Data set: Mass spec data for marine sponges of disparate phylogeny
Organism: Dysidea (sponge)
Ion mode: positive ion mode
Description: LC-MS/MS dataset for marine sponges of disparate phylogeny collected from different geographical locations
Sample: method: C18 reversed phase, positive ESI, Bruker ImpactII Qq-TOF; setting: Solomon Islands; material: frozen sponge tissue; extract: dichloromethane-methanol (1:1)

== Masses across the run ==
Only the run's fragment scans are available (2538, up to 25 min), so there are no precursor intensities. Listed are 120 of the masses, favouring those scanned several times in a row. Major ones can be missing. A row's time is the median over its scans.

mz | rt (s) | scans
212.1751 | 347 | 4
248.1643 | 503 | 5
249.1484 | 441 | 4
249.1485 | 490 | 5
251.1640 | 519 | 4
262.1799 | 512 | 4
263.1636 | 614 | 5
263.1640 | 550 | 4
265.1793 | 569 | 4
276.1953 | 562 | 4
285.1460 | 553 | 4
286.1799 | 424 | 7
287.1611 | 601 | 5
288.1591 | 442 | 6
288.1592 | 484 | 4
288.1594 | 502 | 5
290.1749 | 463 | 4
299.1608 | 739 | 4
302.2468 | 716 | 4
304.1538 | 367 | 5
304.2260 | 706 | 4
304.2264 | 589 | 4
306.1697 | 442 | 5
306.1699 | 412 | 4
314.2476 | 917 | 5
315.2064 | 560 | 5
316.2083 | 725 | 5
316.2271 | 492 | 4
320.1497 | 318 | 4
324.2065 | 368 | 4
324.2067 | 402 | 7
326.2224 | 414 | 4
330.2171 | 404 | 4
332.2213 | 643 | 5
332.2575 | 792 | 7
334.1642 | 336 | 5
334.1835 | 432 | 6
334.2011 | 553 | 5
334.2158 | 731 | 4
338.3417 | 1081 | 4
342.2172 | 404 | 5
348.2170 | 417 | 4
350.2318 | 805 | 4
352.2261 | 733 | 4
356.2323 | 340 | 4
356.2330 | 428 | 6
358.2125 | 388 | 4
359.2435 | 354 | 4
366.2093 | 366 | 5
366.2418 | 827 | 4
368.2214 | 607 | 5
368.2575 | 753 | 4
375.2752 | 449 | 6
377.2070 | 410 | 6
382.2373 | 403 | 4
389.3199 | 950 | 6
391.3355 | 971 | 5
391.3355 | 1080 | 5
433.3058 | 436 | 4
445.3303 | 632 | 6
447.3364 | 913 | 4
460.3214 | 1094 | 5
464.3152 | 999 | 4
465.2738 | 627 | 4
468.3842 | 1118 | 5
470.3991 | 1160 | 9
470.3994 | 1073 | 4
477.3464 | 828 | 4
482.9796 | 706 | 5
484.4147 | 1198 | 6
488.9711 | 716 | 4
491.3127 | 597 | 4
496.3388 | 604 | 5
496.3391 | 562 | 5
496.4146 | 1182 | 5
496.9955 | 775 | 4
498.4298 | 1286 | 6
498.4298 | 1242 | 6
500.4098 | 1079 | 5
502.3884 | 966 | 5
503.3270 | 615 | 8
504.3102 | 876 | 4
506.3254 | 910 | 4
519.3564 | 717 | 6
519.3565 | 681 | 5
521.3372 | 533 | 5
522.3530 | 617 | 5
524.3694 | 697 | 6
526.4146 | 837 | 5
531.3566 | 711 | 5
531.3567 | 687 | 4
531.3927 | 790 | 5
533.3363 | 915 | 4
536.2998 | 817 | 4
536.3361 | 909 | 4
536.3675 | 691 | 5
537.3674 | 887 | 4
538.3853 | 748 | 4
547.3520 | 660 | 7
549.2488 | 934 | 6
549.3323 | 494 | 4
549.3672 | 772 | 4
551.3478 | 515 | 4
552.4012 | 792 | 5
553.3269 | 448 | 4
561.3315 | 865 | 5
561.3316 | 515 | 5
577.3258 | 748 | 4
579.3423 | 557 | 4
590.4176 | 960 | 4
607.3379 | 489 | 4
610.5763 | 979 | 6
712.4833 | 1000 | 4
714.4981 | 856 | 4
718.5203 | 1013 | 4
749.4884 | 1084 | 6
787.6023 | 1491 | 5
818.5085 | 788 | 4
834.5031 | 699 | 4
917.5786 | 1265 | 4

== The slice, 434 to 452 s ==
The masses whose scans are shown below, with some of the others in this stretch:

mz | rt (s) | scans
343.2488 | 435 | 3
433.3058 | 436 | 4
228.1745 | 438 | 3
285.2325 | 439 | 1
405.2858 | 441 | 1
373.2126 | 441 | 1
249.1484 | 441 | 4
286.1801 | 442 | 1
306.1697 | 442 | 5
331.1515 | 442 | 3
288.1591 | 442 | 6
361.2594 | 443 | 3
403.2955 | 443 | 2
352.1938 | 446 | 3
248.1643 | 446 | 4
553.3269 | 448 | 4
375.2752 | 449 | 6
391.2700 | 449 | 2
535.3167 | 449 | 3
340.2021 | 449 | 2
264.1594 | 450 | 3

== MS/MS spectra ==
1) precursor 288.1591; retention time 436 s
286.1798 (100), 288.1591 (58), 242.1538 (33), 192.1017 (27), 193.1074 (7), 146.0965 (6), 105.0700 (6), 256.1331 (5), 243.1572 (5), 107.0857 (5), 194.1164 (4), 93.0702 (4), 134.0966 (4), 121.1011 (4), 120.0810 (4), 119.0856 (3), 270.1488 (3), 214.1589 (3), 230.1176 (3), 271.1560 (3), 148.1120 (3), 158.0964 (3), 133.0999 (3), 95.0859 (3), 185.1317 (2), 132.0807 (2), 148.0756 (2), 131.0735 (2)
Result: C17H22NO3+; most likely C17H21NO3 as [M+H]+. No structure assigned.

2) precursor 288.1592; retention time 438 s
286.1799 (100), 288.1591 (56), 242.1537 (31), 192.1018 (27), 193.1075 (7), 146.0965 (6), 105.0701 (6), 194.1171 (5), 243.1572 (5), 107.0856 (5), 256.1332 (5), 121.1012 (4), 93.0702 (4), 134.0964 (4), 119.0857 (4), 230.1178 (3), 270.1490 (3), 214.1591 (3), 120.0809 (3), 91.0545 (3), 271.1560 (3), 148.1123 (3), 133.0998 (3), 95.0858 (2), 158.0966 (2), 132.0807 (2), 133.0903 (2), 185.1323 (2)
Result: C17H22NO3+; most likely C17H21NO3 as [M+H]+. No structure assigned.

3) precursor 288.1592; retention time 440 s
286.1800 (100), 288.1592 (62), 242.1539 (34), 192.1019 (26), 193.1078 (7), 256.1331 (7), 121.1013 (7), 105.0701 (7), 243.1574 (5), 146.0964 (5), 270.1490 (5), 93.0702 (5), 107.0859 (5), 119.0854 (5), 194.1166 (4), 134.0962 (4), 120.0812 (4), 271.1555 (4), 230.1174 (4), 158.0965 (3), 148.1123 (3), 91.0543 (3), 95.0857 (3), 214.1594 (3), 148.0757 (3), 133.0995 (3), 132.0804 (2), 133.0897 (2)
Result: C17H22NO3+; most likely C17H21NO3 as [M+H]+. No structure assigned.

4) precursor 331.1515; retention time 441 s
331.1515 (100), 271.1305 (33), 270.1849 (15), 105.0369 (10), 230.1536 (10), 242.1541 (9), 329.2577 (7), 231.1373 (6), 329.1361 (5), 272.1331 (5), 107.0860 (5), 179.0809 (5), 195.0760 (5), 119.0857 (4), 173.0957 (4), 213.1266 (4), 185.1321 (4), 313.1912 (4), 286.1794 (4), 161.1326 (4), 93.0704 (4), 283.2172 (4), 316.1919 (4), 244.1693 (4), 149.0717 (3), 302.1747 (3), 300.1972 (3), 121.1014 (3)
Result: C17H24NaO5+; most likely C17H24O5 as [M+Na]+. No structure assigned.

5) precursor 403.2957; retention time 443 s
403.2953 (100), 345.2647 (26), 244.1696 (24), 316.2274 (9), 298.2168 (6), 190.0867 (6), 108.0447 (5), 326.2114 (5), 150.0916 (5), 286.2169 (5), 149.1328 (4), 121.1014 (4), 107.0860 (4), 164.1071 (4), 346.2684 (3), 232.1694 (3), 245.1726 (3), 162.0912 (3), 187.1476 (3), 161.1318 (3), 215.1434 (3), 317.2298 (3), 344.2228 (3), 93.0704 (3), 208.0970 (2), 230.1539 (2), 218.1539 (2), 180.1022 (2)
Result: Losses from the precursor: C3H9N to 344.2228. Small ions: 164.1071 C10H14NO+, 161.1318 C12H17+, 150.0916 C9H12NO+, 149.1328 C11H17+, 108.0447 C6H6NO+, 107.0860 C8H11+, 93.0704 C7H9+. Formula candidates: C24H39N2O3+, score 0.41. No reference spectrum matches.

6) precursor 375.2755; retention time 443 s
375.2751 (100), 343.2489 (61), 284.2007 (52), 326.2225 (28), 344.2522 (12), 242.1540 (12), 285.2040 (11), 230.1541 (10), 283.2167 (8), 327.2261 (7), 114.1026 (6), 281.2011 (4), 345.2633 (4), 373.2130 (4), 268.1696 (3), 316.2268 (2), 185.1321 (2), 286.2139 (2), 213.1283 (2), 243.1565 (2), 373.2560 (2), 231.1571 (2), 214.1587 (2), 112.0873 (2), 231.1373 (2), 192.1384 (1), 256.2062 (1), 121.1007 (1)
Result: C21H35N4O2+; most likely C21H34N4O2 as [M+H]+. No structure assigned.
Peaks: 114.1026 C5H12N3+; 230.1541 C15H20NO+; 242.1540 C16H20NO+; 268.1696 C18H22NO+; 281.2011 C19H25N2+; 283.2167 C19H27N2+ loss of C2H8N2O2; 284.2007 C19H26NO+ loss of C2H9N3O; 326.2225 C20H28N3O+; 343.2489 C20H31N4O+ loss of CH4O; 345.2633 C20H33N4O+ loss of CH2O; 375.2751 precursor

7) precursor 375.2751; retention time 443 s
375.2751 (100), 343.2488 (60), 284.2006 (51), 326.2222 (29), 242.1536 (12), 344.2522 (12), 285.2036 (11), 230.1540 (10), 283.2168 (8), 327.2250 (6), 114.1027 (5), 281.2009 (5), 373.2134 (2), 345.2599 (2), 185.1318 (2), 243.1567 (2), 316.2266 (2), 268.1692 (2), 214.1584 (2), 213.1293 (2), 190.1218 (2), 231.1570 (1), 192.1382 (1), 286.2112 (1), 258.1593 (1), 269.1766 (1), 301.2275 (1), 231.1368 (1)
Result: C21H35N4O2+; most likely C21H34N4O2 as [M+H]+. No structure assigned.
Peaks: 114.1027 C5H12N3+; 230.1540 C15H20NO+; 242.1536 C16H20NO+; 281.2009 C19H25N2+; 283.2168 C19H27N2+ loss of C2H8N2O2; 284.2006 C19H26NO+ loss of C2H9N3O; 326.2222 C20H28N3O+; 343.2488 C20H31N4O+ loss of CH4O; 375.2751 precursor

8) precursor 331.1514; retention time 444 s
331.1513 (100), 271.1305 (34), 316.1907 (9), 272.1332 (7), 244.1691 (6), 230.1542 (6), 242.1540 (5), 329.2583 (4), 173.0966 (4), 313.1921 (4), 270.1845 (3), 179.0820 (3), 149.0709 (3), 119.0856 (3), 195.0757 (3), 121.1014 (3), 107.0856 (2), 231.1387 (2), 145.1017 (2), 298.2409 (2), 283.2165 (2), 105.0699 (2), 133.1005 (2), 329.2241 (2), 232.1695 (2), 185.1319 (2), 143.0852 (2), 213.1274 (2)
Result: C17H24NaO5+; most likely C17H24O5 as [M+Na]+. No structure assigned.

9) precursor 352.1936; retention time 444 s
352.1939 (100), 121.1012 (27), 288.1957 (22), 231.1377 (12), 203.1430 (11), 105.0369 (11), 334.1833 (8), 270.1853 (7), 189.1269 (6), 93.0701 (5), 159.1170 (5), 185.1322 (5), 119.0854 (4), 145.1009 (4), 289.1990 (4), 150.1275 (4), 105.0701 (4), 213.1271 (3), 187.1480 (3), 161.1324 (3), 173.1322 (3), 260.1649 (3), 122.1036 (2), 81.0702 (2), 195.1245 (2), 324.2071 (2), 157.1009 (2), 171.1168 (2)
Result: Ion formula C19H30NO3S+; adduct and structure open. Class: Prenol lipids.
Peaks: 81.0702 C6H9+; 93.0701 C7H9+; 105.0369 C4H9OS+; 105.0701 C8H9+; 119.0854 C9H11+; 145.1009 C11H13+; 150.1275 C10H16N+; 157.1009 C12H13+; 159.1170 C12H15+; 161.1324 C12H17+; 171.1168 C13H15+; 173.1322 C13H17+; 185.1322 C14H17+; 187.1480 C14H19+; 189.1269 C13H17O+; 203.1430 C14H19O+; 213.1271 C15H17O+; 231.1377 C15H19O2+; 260.1649 C16H22NO2+ loss of C3H8OS; 270.1853 C18H24NO+; 288.1957 C18H26NO2+ loss of CH4OS; 334.1833 C19H28NO2S+ loss of H2O; 352.1939 precursor

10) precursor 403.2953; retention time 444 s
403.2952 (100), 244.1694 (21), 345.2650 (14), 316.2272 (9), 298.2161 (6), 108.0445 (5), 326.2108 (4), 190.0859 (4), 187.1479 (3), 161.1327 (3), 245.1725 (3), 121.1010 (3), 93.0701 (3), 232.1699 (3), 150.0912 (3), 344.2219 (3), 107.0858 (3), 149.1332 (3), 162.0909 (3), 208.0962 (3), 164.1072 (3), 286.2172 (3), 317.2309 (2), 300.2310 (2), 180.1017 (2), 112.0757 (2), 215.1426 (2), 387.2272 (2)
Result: Losses from the precursor: C3H9N to 344.2219. Formula candidates: C24H39N2O3+, score 0.71. Top candidate: [M+H]+ of C24H38N2O3. If C24H39N2O3+: peaks explained: 344.2219 C21H30NO3+, 326.2108 C21H28NO2+, 316.2272 C20H30NO2+, 300.2310 C20H30NO+, 298.2161 C20H28NO+, 286.2172 C19H28NO+, 244.1694 C16H22NO+, 232.1699 C15H22NO+, 215.1426 C15H19O+, 208.0962 C11H14NO3+, 190.0859 C11H12NO2+, 187.1479 C14H19+, 180.1017 C10H14NO2+, 164.1072 C10H14NO+, 162.0909 C10H12NO+, 161.1327 C12H17+, 150.0912 C9H12NO+, 149.1332 C11H17+, 112.0757 C6H10NO+, 108.0445 C6H6NO+, 107.0858 C8H11+, 93.0701 C7H9+. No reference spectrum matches.

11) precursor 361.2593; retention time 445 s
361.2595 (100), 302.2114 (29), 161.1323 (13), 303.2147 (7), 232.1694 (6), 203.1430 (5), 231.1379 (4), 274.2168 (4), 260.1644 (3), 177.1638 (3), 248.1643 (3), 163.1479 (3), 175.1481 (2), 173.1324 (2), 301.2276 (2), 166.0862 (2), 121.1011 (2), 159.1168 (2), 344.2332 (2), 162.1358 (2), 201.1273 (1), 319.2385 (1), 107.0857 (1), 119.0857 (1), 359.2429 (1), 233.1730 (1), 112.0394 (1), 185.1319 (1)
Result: C20H33N4O2+; most likely C20H32N4O2 as [M+H]+. No structure assigned.
Peaks: 107.0857 C8H11+; 119.0857 C9H11+; 159.1168 C12H15+; 161.1323 C12H17+; 163.1479 C12H19+; 166.0862 C9H12NO2+; 173.1324 C13H17+; 175.1481 C13H19+; 177.1638 C13H21+; 201.1273 C14H17O+; 203.1430 C14H19O+; 231.1379 C15H19O2+; 232.1694 C15H22NO+; 248.1643 C15H22NO2+; 260.1644 C16H22NO2+; 274.2168 C18H28NO+ loss of C2H5N3O; 301.2276 C19H29N2O+ loss of CH4N2O; 302.2114 C19H28NO2+ loss of CH5N3; 319.2385 C19H31N2O2+ loss of CH2N2; 344.2332 C20H30N3O2+ loss of NH3; 361.2595 precursor

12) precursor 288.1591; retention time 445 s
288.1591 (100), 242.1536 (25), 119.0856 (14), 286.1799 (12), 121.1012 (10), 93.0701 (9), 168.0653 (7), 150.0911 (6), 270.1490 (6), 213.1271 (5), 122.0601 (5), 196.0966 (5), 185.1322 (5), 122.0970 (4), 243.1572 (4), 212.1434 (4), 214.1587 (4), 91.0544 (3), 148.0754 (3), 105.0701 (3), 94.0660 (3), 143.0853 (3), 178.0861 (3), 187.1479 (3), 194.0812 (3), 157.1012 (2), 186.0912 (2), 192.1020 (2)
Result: Ion formula C17H22NO3+; adduct and structure open.
Peaks: 91.0544 C7H7+; 93.0701 C7H9+; 105.0701 C8H9+; 119.0856 C9H11+; 122.0601 C7H8NO+; 122.0970 C8H12N+; 143.0853 C11H11+; 148.0754 C9H10NO+; 150.0911 C9H12NO+; 157.1012 C12H13+; 168.0653 C8H10NO3+; 178.0861 C10H12NO2+; 185.1322 C14H17+; 186.0912 C12H12NO+; 187.1479 C14H19+; 192.1020 C11H14NO2+ loss of C6H8O; 194.0812 C10H12NO3+ loss of C7H10; 196.0966 C10H14NO3+ loss of C7H8; 212.1434 C15H18N+ loss of C2H4O3; 213.1271 C15H17O+ loss of C2H5NO2; 214.1587 C15H20N+ loss of C2H2O3; 242.1536 C16H20NO+ loss of CH2O2; 270.1490 C17H20NO2+ loss of H2O; 288.1591 precursor

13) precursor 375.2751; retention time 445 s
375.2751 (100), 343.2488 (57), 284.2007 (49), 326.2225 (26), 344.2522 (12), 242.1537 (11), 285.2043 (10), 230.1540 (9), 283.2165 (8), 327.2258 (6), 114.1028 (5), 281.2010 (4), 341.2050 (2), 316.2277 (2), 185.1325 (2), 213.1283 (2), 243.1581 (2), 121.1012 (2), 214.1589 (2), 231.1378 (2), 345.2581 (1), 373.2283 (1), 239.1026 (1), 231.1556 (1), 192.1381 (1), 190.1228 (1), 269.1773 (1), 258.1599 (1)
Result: C21H35N4O2+; most likely C21H34N4O2 as [M+H]+. No structure assigned.
Peaks: 114.1028 C5H12N3+; 230.1540 C15H20NO+; 242.1537 C16H20NO+; 281.2010 C19H25N2+; 283.2165 C19H27N2+ loss of C2H8N2O2; 284.2007 C19H26NO+ loss of C2H9N3O; 326.2225 C20H28N3O+; 343.2488 C20H31N4O+ loss of CH4O; 375.2751 precursor

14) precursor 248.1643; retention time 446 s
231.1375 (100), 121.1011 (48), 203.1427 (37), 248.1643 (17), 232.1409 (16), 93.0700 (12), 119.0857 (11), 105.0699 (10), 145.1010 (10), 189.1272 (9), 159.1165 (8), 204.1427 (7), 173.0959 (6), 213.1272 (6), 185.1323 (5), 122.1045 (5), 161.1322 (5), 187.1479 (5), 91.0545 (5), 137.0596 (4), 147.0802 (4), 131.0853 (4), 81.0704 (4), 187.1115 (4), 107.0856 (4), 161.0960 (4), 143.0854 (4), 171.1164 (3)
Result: Ion formula C15H22NO2+; adduct and structure open. Class: Prenol lipids.
Peaks: 91.0545 C7H7+; 93.0700 C7H9+; 105.0699 C8H9+; 119.0857 C9H11+; 145.1010 C11H13+; 159.1165 C12H15+ loss of C3H7NO2; 161.1322 C12H17+ loss of C3H5NO2; 173.0959 C12H13O+ loss of C3H9NO; 185.1323 C14H17+ loss of CH5NO2; 187.1479 C14H19+ loss of CH3NO2; 189.1272 C13H17O+ loss of C2H5NO; 203.1427 C14H19O+ loss of CH3NO; 213.1272 C15H17O+ loss of H2O + NH3; 231.1375 C15H19O2+ loss of NH3; 248.1643 precursor

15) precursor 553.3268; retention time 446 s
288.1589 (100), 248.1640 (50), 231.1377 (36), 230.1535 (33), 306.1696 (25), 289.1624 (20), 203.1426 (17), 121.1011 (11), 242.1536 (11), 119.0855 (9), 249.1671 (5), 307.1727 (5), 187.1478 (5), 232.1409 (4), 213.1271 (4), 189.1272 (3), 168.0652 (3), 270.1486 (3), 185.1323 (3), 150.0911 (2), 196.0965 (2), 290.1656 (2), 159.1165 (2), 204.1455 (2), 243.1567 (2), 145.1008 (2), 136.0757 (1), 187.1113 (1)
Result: Ion formula probably C32H45N2O6+.
Peaks: 119.0855 C9H11+; 187.1478 C14H19+; 203.1426 C14H19O+; 230.1535 C15H20NO+; 231.1377 C15H19O2+; 242.1536 C16H20NO+; 248.1640 C15H22NO2+; 288.1589 C17H22NO3+; 306.1696 C17H24NO4+

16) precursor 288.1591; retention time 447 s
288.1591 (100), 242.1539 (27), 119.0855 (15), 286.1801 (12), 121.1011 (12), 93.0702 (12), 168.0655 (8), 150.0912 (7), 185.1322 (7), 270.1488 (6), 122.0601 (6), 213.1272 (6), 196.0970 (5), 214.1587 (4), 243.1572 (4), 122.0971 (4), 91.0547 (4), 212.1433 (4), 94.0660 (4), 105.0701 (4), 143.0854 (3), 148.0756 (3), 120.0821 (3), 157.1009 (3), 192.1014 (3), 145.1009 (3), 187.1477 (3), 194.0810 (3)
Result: C17H22NO3+; most likely C17H21NO3 as [M+H]+. No structure assigned.
Peaks: 91.0547 C7H7+; 93.0702 C7H9+; 105.0701 C8H9+; 119.0855 C9H11+; 122.0601 C7H8NO+; 122.0971 C8H12N+; 143.0854 C11H11+; 145.1009 C11H13+; 148.0756 C9H10NO+; 150.0912 C9H12NO+; 157.1009 C12H13+; 168.0655 C8H10NO3+; 185.1322 C14H17+; 187.1477 C14H19+; 192.1014 C11H14NO2+ loss of C6H8O; 194.0810 C10H12NO3+ loss of C7H10; 196.0970 C10H14NO3+ loss of C7H8; 212.1433 C15H18N+ loss of C2H4O3; 213.1272 C15H17O+ loss of C2H5NO2; 214.1587 C15H20N+ loss of C2H2O3; 242.1539 C16H20NO+ loss of CH2O2; 270.1488 C17H20NO2+ loss of H2O; 288.1591 precursor

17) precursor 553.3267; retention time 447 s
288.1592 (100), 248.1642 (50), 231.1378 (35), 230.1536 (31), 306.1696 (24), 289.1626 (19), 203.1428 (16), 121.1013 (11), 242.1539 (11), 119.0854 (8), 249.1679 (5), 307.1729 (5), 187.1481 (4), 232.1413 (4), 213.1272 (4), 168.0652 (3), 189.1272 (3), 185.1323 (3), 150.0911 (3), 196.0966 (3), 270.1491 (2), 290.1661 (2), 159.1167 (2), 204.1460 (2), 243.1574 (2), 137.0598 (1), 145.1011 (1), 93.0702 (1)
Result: Ion formula probably C32H45N2O6+.
Peaks: 119.0854 C9H11+; 187.1481 C14H19+; 203.1428 C14H19O+; 230.1536 C15H20NO+; 231.1378 C15H19O2+; 242.1539 C16H20NO+; 248.1642 C15H22NO2+; 288.1592 C17H22NO3+; 306.1696 C17H24NO4+

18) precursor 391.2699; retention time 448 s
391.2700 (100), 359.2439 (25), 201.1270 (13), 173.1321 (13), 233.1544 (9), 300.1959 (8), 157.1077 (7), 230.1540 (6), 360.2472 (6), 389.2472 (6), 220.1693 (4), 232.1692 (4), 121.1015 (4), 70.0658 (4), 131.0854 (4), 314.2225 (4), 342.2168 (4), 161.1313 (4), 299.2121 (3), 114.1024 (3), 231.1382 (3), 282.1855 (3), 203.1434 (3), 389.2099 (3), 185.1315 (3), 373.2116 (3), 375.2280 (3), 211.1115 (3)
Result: Losses from the precursor: CH4O to 359.2439. Small ions: 173.1321 C13H17+, 157.1077 C6H13N4O+, 131.0854 C10H11+, 114.1024 C5H12N3+, 70.0658 C4H8N+. Commonly read as 70.0658 (proline immonium), though other structures fit. Formula candidates: C21H35N4O3+, score 0.19. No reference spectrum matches.

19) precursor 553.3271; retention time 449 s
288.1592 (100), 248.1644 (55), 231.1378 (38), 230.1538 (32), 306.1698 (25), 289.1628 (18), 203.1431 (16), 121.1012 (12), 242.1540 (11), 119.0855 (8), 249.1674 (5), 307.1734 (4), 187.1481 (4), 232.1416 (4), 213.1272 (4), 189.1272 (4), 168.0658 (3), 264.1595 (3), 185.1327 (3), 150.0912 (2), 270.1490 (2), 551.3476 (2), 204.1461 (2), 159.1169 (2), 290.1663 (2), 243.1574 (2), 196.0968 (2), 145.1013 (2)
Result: Ion formula probably C32H45N2O6+.
Peaks: 119.0855 C9H11+; 187.1481 C14H19+; 203.1431 C14H19O+; 230.1538 C15H20NO+; 231.1378 C15H19O2+; 242.1540 C16H20NO+; 248.1644 C15H22NO2+; 288.1592 C17H22NO3+; 306.1698 C17H24NO4+

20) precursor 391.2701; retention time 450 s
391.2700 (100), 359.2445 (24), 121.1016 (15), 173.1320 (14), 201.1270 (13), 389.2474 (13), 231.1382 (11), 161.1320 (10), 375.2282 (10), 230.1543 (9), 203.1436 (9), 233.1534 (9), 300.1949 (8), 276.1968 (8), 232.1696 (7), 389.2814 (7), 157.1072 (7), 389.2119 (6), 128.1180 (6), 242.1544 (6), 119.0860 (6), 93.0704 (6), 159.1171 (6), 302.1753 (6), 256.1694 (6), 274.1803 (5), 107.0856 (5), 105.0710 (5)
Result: Losses from the precursor: CH4O to 359.2445. Small ions: 173.1320 C13H17+, 161.1320 C12H17+, 159.1171 C12H15+, 128.1180 C6H14N3+, 119.0860 C9H11+, 107.0856 C8H11+, 93.0704 C7H9+. Formula candidates: C21H35N4O3+, score 0.21. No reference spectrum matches.

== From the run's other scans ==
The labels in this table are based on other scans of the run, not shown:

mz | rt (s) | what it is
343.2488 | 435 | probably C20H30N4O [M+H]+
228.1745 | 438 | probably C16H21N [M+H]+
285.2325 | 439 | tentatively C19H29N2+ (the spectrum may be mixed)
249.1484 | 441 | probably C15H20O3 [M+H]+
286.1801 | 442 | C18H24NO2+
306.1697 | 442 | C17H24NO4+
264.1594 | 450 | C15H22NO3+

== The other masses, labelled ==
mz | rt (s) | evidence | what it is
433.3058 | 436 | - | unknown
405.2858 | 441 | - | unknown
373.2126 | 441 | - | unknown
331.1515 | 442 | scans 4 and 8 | probably C17H24O5 [M+Na]+
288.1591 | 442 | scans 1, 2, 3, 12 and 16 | probably C17H21NO3 [M+H]+
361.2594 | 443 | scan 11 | probably C20H32N4O2 [M+H]+
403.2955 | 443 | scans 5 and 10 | unknown
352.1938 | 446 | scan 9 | C19H30NO3S+
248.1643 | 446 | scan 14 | C15H22NO2+
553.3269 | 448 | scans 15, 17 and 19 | tentatively C32H45N2O6+
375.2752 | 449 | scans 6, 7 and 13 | probably C21H34N4O2 [M+H]+
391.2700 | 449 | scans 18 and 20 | unknown
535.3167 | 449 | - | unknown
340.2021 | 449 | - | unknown